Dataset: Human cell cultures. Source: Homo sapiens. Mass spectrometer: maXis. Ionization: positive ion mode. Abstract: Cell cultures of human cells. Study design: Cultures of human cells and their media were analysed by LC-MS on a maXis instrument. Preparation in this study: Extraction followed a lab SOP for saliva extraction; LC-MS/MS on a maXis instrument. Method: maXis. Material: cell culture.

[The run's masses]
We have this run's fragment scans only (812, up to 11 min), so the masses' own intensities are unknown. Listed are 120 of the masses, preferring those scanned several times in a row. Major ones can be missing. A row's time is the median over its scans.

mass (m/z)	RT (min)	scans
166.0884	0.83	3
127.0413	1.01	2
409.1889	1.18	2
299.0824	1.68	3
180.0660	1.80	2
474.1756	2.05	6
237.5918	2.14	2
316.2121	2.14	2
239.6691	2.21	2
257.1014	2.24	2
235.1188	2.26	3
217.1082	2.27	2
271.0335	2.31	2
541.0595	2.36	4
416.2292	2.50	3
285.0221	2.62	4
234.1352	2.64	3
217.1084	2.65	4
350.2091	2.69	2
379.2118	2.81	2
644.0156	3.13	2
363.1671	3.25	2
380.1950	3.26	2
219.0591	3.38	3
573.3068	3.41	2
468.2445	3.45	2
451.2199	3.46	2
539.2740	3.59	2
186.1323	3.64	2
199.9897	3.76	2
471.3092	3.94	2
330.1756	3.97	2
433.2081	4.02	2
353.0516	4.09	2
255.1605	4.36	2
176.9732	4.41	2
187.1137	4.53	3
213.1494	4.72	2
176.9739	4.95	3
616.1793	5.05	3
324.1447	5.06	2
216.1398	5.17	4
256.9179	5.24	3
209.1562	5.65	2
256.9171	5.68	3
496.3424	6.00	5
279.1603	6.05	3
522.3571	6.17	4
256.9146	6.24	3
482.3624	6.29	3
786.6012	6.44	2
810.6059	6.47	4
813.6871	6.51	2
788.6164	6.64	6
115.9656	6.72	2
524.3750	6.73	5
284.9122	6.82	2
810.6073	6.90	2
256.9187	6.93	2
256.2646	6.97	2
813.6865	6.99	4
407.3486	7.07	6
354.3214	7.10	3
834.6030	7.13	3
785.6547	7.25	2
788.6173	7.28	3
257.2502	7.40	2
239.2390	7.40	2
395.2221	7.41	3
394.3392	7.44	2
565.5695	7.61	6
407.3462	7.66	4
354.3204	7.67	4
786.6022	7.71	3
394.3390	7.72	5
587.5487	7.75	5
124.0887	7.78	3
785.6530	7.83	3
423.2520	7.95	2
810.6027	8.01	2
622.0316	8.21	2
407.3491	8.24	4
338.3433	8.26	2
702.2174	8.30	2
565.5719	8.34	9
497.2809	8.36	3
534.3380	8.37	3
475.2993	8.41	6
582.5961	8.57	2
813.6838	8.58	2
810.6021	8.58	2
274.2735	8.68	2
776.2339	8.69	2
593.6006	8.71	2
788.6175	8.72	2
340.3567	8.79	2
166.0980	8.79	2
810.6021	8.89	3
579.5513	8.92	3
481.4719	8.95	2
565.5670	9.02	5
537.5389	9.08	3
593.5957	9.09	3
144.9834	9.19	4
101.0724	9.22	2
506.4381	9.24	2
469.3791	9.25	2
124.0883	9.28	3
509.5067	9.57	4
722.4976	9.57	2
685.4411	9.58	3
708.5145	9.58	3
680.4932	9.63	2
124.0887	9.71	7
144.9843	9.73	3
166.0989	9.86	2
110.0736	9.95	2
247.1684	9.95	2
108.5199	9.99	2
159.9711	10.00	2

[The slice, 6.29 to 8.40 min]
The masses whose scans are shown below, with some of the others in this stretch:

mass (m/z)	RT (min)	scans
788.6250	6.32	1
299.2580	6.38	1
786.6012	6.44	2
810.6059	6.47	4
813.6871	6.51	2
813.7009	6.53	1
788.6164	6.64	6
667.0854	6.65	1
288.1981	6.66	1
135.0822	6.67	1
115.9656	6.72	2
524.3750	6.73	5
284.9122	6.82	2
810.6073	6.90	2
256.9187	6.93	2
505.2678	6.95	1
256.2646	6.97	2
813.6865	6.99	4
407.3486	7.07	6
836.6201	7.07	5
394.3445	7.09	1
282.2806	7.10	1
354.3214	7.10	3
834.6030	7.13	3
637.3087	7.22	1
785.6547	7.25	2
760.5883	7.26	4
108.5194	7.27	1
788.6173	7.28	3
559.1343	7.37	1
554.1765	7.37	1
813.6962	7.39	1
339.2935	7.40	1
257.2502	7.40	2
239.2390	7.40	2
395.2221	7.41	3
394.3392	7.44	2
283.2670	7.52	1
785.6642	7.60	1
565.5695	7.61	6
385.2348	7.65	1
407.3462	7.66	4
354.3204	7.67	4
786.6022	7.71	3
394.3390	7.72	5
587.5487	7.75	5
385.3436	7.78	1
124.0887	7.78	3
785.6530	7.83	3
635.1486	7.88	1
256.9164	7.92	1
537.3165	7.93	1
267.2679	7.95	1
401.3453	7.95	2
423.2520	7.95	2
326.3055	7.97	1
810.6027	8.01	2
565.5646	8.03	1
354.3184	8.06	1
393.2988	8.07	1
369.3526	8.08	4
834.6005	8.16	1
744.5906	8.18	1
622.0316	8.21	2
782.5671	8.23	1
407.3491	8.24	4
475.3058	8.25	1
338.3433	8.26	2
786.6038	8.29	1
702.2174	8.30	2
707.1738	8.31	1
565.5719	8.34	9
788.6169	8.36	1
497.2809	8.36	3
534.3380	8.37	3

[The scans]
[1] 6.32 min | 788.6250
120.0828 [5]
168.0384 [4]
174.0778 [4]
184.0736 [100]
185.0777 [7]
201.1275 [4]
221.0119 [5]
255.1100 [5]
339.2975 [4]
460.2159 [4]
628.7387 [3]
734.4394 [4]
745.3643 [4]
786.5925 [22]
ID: Fragments are those of a phosphatidylcholine. Mass fits PC 36:1, C44H86NO8P, as [M+H]+. Sum composition; the individual chains are not resolved.
Assigned peaks: m/z 184.0736 C5H15NO4P+ | m/z 174.0778 C7H12NO4+ | m/z 120.0828 C8H10N+

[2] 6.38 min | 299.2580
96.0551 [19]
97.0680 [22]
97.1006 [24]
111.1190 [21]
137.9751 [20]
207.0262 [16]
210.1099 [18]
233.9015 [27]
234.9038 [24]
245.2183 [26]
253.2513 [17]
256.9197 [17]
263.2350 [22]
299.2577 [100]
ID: Losses from the precursor: 2 H2O to 263.2350, CH2O2 to 253.2513. Formula: undetermined. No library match.

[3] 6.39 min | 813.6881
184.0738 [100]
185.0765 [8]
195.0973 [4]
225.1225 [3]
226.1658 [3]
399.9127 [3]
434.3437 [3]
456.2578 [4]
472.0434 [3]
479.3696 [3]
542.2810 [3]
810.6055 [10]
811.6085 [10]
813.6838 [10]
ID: Fragments are those of a sphingomyelin. Mass fits SM 42:2;O2, C47H93N2O6P, as [M+H]+. Sum composition; the individual chains are not resolved.
Assigned peaks: m/z 813.6838 C47H94N2O6P+ (precursor) | m/z 184.0738 C5H15NO4P+

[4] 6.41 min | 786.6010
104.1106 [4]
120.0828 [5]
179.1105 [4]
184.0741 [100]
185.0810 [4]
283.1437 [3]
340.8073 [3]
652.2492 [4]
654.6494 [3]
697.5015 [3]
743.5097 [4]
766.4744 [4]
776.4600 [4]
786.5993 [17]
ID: Tentative composition C44H85NO8P+.
Assigned peaks: m/z 786.5993 C44H85NO8P+ (precursor) | m/z 184.0741 C5H15NO4P+ | m/z 120.0828 C8H10N+

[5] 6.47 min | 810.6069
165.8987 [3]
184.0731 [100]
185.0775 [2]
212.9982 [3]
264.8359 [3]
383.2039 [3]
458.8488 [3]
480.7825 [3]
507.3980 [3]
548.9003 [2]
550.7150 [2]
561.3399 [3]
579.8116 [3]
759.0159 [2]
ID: Composition C44H86NNaO8P+; not identified further. Likely class: Glycerophospholipids. Another ion of the same compound would help confirm this.

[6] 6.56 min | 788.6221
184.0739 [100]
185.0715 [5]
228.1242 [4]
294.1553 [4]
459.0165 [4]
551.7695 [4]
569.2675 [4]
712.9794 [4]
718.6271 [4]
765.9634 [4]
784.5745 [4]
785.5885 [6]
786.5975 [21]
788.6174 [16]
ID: Level 3: PC 36:1 | C44H86NO8P | [M+H]+. Sum composition; the individual chains are not resolved.
Assigned peaks: m/z 788.6174 C44H87NO8P+ (precursor) | m/z 228.1242 C11H18NO4+ | m/z 184.0739 C5H15NO4P+

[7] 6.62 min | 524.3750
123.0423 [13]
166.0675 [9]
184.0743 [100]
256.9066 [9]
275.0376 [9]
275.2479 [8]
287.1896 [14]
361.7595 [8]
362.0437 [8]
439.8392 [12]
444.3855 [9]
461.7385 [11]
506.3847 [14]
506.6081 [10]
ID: Composition C26H55NO7P+; not identified further. Likely class: Glycerophospholipids.
Assigned peaks: m/z 184.0743 C5H15NO4P+ | m/z 166.0675 C12H8N+

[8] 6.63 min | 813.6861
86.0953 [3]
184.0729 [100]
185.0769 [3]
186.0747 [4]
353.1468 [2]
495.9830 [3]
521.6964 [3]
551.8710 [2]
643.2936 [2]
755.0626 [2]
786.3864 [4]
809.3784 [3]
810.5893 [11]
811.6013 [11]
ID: sphingomyelin; SM 42:2;O2; C47H93N2O6P; [M+H]+. Sum composition; the individual chains are not resolved.
Assigned peaks: m/z 184.0729 C5H15NO4P+

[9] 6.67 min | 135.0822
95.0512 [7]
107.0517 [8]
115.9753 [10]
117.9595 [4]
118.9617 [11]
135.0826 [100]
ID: Tentative composition C9H11O+. Possibly formed in the source.

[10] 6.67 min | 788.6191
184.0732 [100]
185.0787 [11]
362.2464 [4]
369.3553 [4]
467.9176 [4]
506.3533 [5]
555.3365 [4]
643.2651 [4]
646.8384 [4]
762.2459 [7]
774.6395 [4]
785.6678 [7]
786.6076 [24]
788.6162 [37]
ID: PC 36:1, C44H86NO8P, [M+H]+; phosphatidylcholine by its class-specific fragments.
Assigned peaks: m/z 788.6162 C44H87NO8P+ (precursor) | m/z 369.3553 C27H45+ | m/z 184.0732 C5H15NO4P+

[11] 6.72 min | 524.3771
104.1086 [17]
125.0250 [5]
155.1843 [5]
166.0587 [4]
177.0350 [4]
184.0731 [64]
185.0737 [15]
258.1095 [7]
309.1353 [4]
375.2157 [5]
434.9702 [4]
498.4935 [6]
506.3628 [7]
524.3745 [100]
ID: lysophosphatidylcholine; LPC 18:0; C26H54NO7P; [M+H]+. The spectrum gives chain length, not branching or attachment site.
Assigned peaks: m/z 524.3745 C26H55NO7P+ (precursor) | m/z 506.3628 C26H53NO6P+ (H2O lost) | m/z 258.1095 C8H21NO6P+ | m/z 184.0731 C5H15NO4P+ | m/z 125.0250 C6H5O3+ | m/z 104.1086 C5H14NO+

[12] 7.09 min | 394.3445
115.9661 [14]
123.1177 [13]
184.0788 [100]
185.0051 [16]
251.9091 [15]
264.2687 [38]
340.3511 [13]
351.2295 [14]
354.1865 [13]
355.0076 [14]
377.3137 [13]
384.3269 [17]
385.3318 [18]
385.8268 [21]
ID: Losses from the precursor: NH3 to 377.3137. Formula: undetermined. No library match.

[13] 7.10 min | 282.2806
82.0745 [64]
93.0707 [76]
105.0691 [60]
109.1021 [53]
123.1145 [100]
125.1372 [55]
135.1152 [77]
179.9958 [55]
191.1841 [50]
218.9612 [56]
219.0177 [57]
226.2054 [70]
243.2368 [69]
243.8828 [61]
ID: Formula: undetermined. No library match.

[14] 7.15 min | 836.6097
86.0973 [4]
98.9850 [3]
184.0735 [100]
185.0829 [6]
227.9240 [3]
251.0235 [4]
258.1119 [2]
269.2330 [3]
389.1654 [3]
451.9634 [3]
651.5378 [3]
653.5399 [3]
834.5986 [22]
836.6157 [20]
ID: A weak lead: PC 40:6, C48H84NO8P, [M+H]+. The selected precursor is its M+2 isotope peak.

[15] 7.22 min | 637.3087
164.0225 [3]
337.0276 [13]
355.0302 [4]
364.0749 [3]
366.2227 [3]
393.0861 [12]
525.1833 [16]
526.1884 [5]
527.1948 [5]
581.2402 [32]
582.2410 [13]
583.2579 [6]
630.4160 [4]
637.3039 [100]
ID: Tentative composition C33H51O8P2+.
Candidates for C33H50O8P2 [M+H]+, with the chance of each: CC(C)(C)c1ccc(OP2(=O)OCC3(CO2)COP(=O)(Oc2ccc(C(C)(C)C)cc2C(C)(C)C)OC3)c(C(C)(C)C)c1 (0.47) | something else (0.53)
Assigned peaks: m/z 637.3039 C33H51O8P2+ (precursor) | m/z 583.2579 C29H45O8P2+ (C4H6 lost) | m/z 581.2402 C29H43O8P2+ (C4H8 lost) | m/z 527.1948 C25H37O8P2+ (C8H14 lost) | m/z 525.1833 C25H35O8P2+ (C8H16 lost) | m/z 393.0861 C15H23O8P2+

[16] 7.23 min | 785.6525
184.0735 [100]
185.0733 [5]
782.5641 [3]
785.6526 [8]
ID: Probably SM 40:2;O2, C45H89N2O6P, as [M+H]+.
Assigned peaks: m/z 785.6526 C45H90N2O6P+ (precursor) | m/z 184.0735 C5H15NO4P+

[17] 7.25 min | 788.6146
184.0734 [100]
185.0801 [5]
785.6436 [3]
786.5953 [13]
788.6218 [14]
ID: Likely formula C44H86NO8P ([M+H]+, ion C44H87NO8P+). Likely class: Glycerophospholipids. A better scan would help confirm this.
Assigned peaks: m/z 788.6218 C44H87NO8P+ (precursor) | m/z 185.0801 C9H13O4+ | m/z 184.0734 C5H15NO4P+

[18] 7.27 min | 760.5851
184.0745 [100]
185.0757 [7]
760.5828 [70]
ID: Probably PC 34:1, C42H82NO8P, as [M+H]+.

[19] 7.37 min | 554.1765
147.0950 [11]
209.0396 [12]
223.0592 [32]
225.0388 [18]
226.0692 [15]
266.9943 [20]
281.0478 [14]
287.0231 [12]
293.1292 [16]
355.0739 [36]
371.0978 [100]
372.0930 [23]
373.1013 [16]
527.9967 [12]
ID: Formula candidates: C21H32NO16+, score 0.42. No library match.

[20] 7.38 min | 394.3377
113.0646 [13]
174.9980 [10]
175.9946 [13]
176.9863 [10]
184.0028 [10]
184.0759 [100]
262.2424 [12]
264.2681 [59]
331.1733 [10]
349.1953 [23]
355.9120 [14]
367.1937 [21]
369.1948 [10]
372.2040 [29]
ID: Formula candidates: C24H44NO3+, score 0.09. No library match.

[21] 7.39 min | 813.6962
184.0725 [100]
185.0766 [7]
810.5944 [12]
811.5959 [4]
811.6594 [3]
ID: Likely formula C47H93N2O6P ([M+H]+, ion C47H94N2O6P+). A better scan would help confirm this.
Assigned peaks: m/z 184.0725 C5H15NO4P+

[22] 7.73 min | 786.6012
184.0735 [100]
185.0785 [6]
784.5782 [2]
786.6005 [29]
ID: Tentative composition C44H85NO8P+. Likely class: Glycerophospholipids. A better scan would help confirm this.
Assigned peaks: m/z 786.6005 C44H85NO8P+ (precursor) | m/z 184.0735 C5H15NO4P+

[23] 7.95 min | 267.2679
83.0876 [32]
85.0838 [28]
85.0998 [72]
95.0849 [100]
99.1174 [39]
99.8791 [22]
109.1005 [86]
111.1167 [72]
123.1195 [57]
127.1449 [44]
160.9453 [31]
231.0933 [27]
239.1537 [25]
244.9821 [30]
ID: Tentative composition C18H35O+.
Assigned peaks: m/z 111.1167 C8H15+ (C10H20O lost) | m/z 109.1005 C8H13+ (C10H22O lost) | m/z 99.1174 C7H15+ (C11H20O lost) | m/z 95.0849 C7H11+ (C11H24O lost) | m/z 85.0998 C6H13+ (C12H22O lost) | m/z 83.0876 C6H11+ (C12H24O lost)

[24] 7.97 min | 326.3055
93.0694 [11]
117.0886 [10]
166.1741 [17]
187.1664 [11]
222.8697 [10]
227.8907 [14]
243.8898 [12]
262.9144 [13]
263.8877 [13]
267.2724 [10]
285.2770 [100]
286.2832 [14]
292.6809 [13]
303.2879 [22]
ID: Tentative composition C20H40NO2+. A better scan would help confirm this.
Assigned peaks: m/z 285.2770 C18H37O2+ (C2H3N lost) | m/z 267.2724 C18H35O+ (C2H5NO lost) | m/z 93.0694 C7H9+

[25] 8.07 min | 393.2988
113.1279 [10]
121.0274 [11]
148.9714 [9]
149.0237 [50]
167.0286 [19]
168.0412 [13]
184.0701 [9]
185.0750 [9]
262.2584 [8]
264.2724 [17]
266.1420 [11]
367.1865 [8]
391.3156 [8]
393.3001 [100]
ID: Tentative composition C22H42NaO4+. A better scan would help confirm this.

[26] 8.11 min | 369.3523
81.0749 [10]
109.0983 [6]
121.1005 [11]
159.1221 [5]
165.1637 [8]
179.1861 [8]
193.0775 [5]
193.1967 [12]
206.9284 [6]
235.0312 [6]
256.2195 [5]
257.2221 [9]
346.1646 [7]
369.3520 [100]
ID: Tentative composition C27H45+. This spectrum alone may not be enough to confirm it.

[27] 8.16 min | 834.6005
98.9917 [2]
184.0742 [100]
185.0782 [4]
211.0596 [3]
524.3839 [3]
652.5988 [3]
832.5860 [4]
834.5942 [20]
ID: Likely formula C48H84NO8P ([M+H]+, ion C48H85NO8P+). Likely class: Glycerophospholipids.
Assigned peaks: m/z 184.0742 C5H15NO4P+

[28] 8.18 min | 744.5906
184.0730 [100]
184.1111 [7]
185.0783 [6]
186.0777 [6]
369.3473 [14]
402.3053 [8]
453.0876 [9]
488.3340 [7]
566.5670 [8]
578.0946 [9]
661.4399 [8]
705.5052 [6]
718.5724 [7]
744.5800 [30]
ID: A weak lead: PC O-34:2, C42H82NO7P, [M+H]+.
Assigned peaks: m/z 718.5724 C40H81NO7P+ (C2H2 lost) | m/z 566.5670 C40H72N+ | m/z 402.3053 C25H40NO3+ | m/z 186.0777 C8H12NO4+ | m/z 184.0730 C5H15NO4P+

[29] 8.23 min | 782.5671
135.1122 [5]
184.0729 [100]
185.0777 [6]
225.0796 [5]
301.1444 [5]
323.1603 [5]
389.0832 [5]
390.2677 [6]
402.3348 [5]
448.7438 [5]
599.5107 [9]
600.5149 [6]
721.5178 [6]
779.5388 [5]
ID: Tentative composition C42H82NNaO8P+. Likely class: Glycerophospholipids.
Assigned peaks: m/z 721.5178 C40H75NaO7P+ (C2H7NO lost) | m/z 390.2677 C23H36NO4+

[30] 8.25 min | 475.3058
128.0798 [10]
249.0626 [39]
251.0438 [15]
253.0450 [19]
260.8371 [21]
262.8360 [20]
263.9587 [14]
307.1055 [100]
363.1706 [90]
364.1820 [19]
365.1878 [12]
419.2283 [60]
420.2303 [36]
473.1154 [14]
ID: Tentative composition C28H44O4P+. A better scan would help confirm this. Some main peaks are unassigned, so the spectrum may be mixed.

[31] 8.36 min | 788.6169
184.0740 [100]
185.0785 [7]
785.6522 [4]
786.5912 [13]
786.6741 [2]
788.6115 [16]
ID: Likely formula C44H86NO8P ([M+H]+, ion C44H87NO8P+). Likely class: Glycerophospholipids. A better scan would help confirm this.
Assigned peaks: m/z 788.6115 C44H87NO8P+ (precursor) | m/z 184.0740 C5H15NO4P+

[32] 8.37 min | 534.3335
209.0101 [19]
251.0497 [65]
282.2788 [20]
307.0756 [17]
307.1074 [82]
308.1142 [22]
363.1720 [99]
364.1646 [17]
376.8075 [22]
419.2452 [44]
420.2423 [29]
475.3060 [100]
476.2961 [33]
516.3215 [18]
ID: Tentative composition C30H49NO5P+. A better scan would help confirm this.

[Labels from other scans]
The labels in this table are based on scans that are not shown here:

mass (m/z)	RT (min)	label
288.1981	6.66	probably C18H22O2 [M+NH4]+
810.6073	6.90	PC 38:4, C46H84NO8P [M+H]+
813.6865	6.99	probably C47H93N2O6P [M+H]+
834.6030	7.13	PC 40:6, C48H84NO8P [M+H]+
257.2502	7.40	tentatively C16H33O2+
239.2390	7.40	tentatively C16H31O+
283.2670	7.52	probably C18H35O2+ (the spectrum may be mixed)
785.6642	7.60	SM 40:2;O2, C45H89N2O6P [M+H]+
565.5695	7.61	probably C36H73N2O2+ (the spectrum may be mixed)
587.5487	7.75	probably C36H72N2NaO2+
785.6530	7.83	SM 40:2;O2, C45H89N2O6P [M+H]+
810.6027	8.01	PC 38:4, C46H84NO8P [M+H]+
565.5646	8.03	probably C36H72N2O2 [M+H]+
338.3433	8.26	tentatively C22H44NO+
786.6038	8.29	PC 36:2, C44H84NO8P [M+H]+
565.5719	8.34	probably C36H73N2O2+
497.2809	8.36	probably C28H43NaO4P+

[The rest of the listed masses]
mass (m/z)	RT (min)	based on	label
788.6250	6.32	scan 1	PC 36:1, C44H86NO8P [M+H]+
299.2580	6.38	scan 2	unknown
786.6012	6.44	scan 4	tentatively C44H85NO8P+
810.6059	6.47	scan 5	probably C44H86NNaO8P+
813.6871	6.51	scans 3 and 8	SM 42:2;O2, C47H93N2O6P [M+H]+
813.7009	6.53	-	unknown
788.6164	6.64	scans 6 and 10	PC 36:1, C44H86NO8P [M+H]+
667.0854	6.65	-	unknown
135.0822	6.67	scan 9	tentatively C9H11O+
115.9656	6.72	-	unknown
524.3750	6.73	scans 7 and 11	LPC 18:0, C26H54NO7P [M+H]+
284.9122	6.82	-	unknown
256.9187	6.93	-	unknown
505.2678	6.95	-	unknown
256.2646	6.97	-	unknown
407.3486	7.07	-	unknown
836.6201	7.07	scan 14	perhaps an isotope peak of C48H85NO8P+
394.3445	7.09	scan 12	unknown
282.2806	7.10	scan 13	unknown
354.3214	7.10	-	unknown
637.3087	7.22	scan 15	tentatively C33H51O8P2+
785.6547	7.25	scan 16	likely SM 40:2;O2, C45H89N2O6P [M+H]+
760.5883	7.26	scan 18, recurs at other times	likely PC 34:1, C42H82NO8P [M+H]+ (perhaps background, or a peak's tail)
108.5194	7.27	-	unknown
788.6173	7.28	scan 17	probably C44H86NO8P [M+H]+
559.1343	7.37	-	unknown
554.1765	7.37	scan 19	unknown
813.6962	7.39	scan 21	probably C47H93N2O6P [M+H]+
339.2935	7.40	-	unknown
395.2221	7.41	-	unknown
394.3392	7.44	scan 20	unknown
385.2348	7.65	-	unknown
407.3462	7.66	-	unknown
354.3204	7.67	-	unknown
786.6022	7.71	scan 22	tentatively C44H85NO8P+
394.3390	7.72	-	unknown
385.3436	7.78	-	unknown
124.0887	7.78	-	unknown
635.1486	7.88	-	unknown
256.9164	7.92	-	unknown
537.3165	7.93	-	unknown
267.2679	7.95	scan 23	tentatively C18H35O+
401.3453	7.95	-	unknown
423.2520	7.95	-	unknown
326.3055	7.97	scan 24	tentatively C20H40NO2+
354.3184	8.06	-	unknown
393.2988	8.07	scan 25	tentatively C22H42NaO4+
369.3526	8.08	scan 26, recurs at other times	tentatively C27H45+ (perhaps background, or a peak's tail)
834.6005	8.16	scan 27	probably C48H84NO8P [M+H]+
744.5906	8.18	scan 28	tentatively PC O-34:2, C42H82NO7P [M+H]+
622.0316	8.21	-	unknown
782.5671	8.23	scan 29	tentatively C42H82NNaO8P+
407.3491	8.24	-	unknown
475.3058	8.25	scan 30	tentatively C28H44O4P+ (the spectrum may be mixed)
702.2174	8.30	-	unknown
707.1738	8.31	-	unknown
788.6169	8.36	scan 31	probably C44H86NO8P [M+H]+
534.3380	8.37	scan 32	tentatively C30H49NO5P+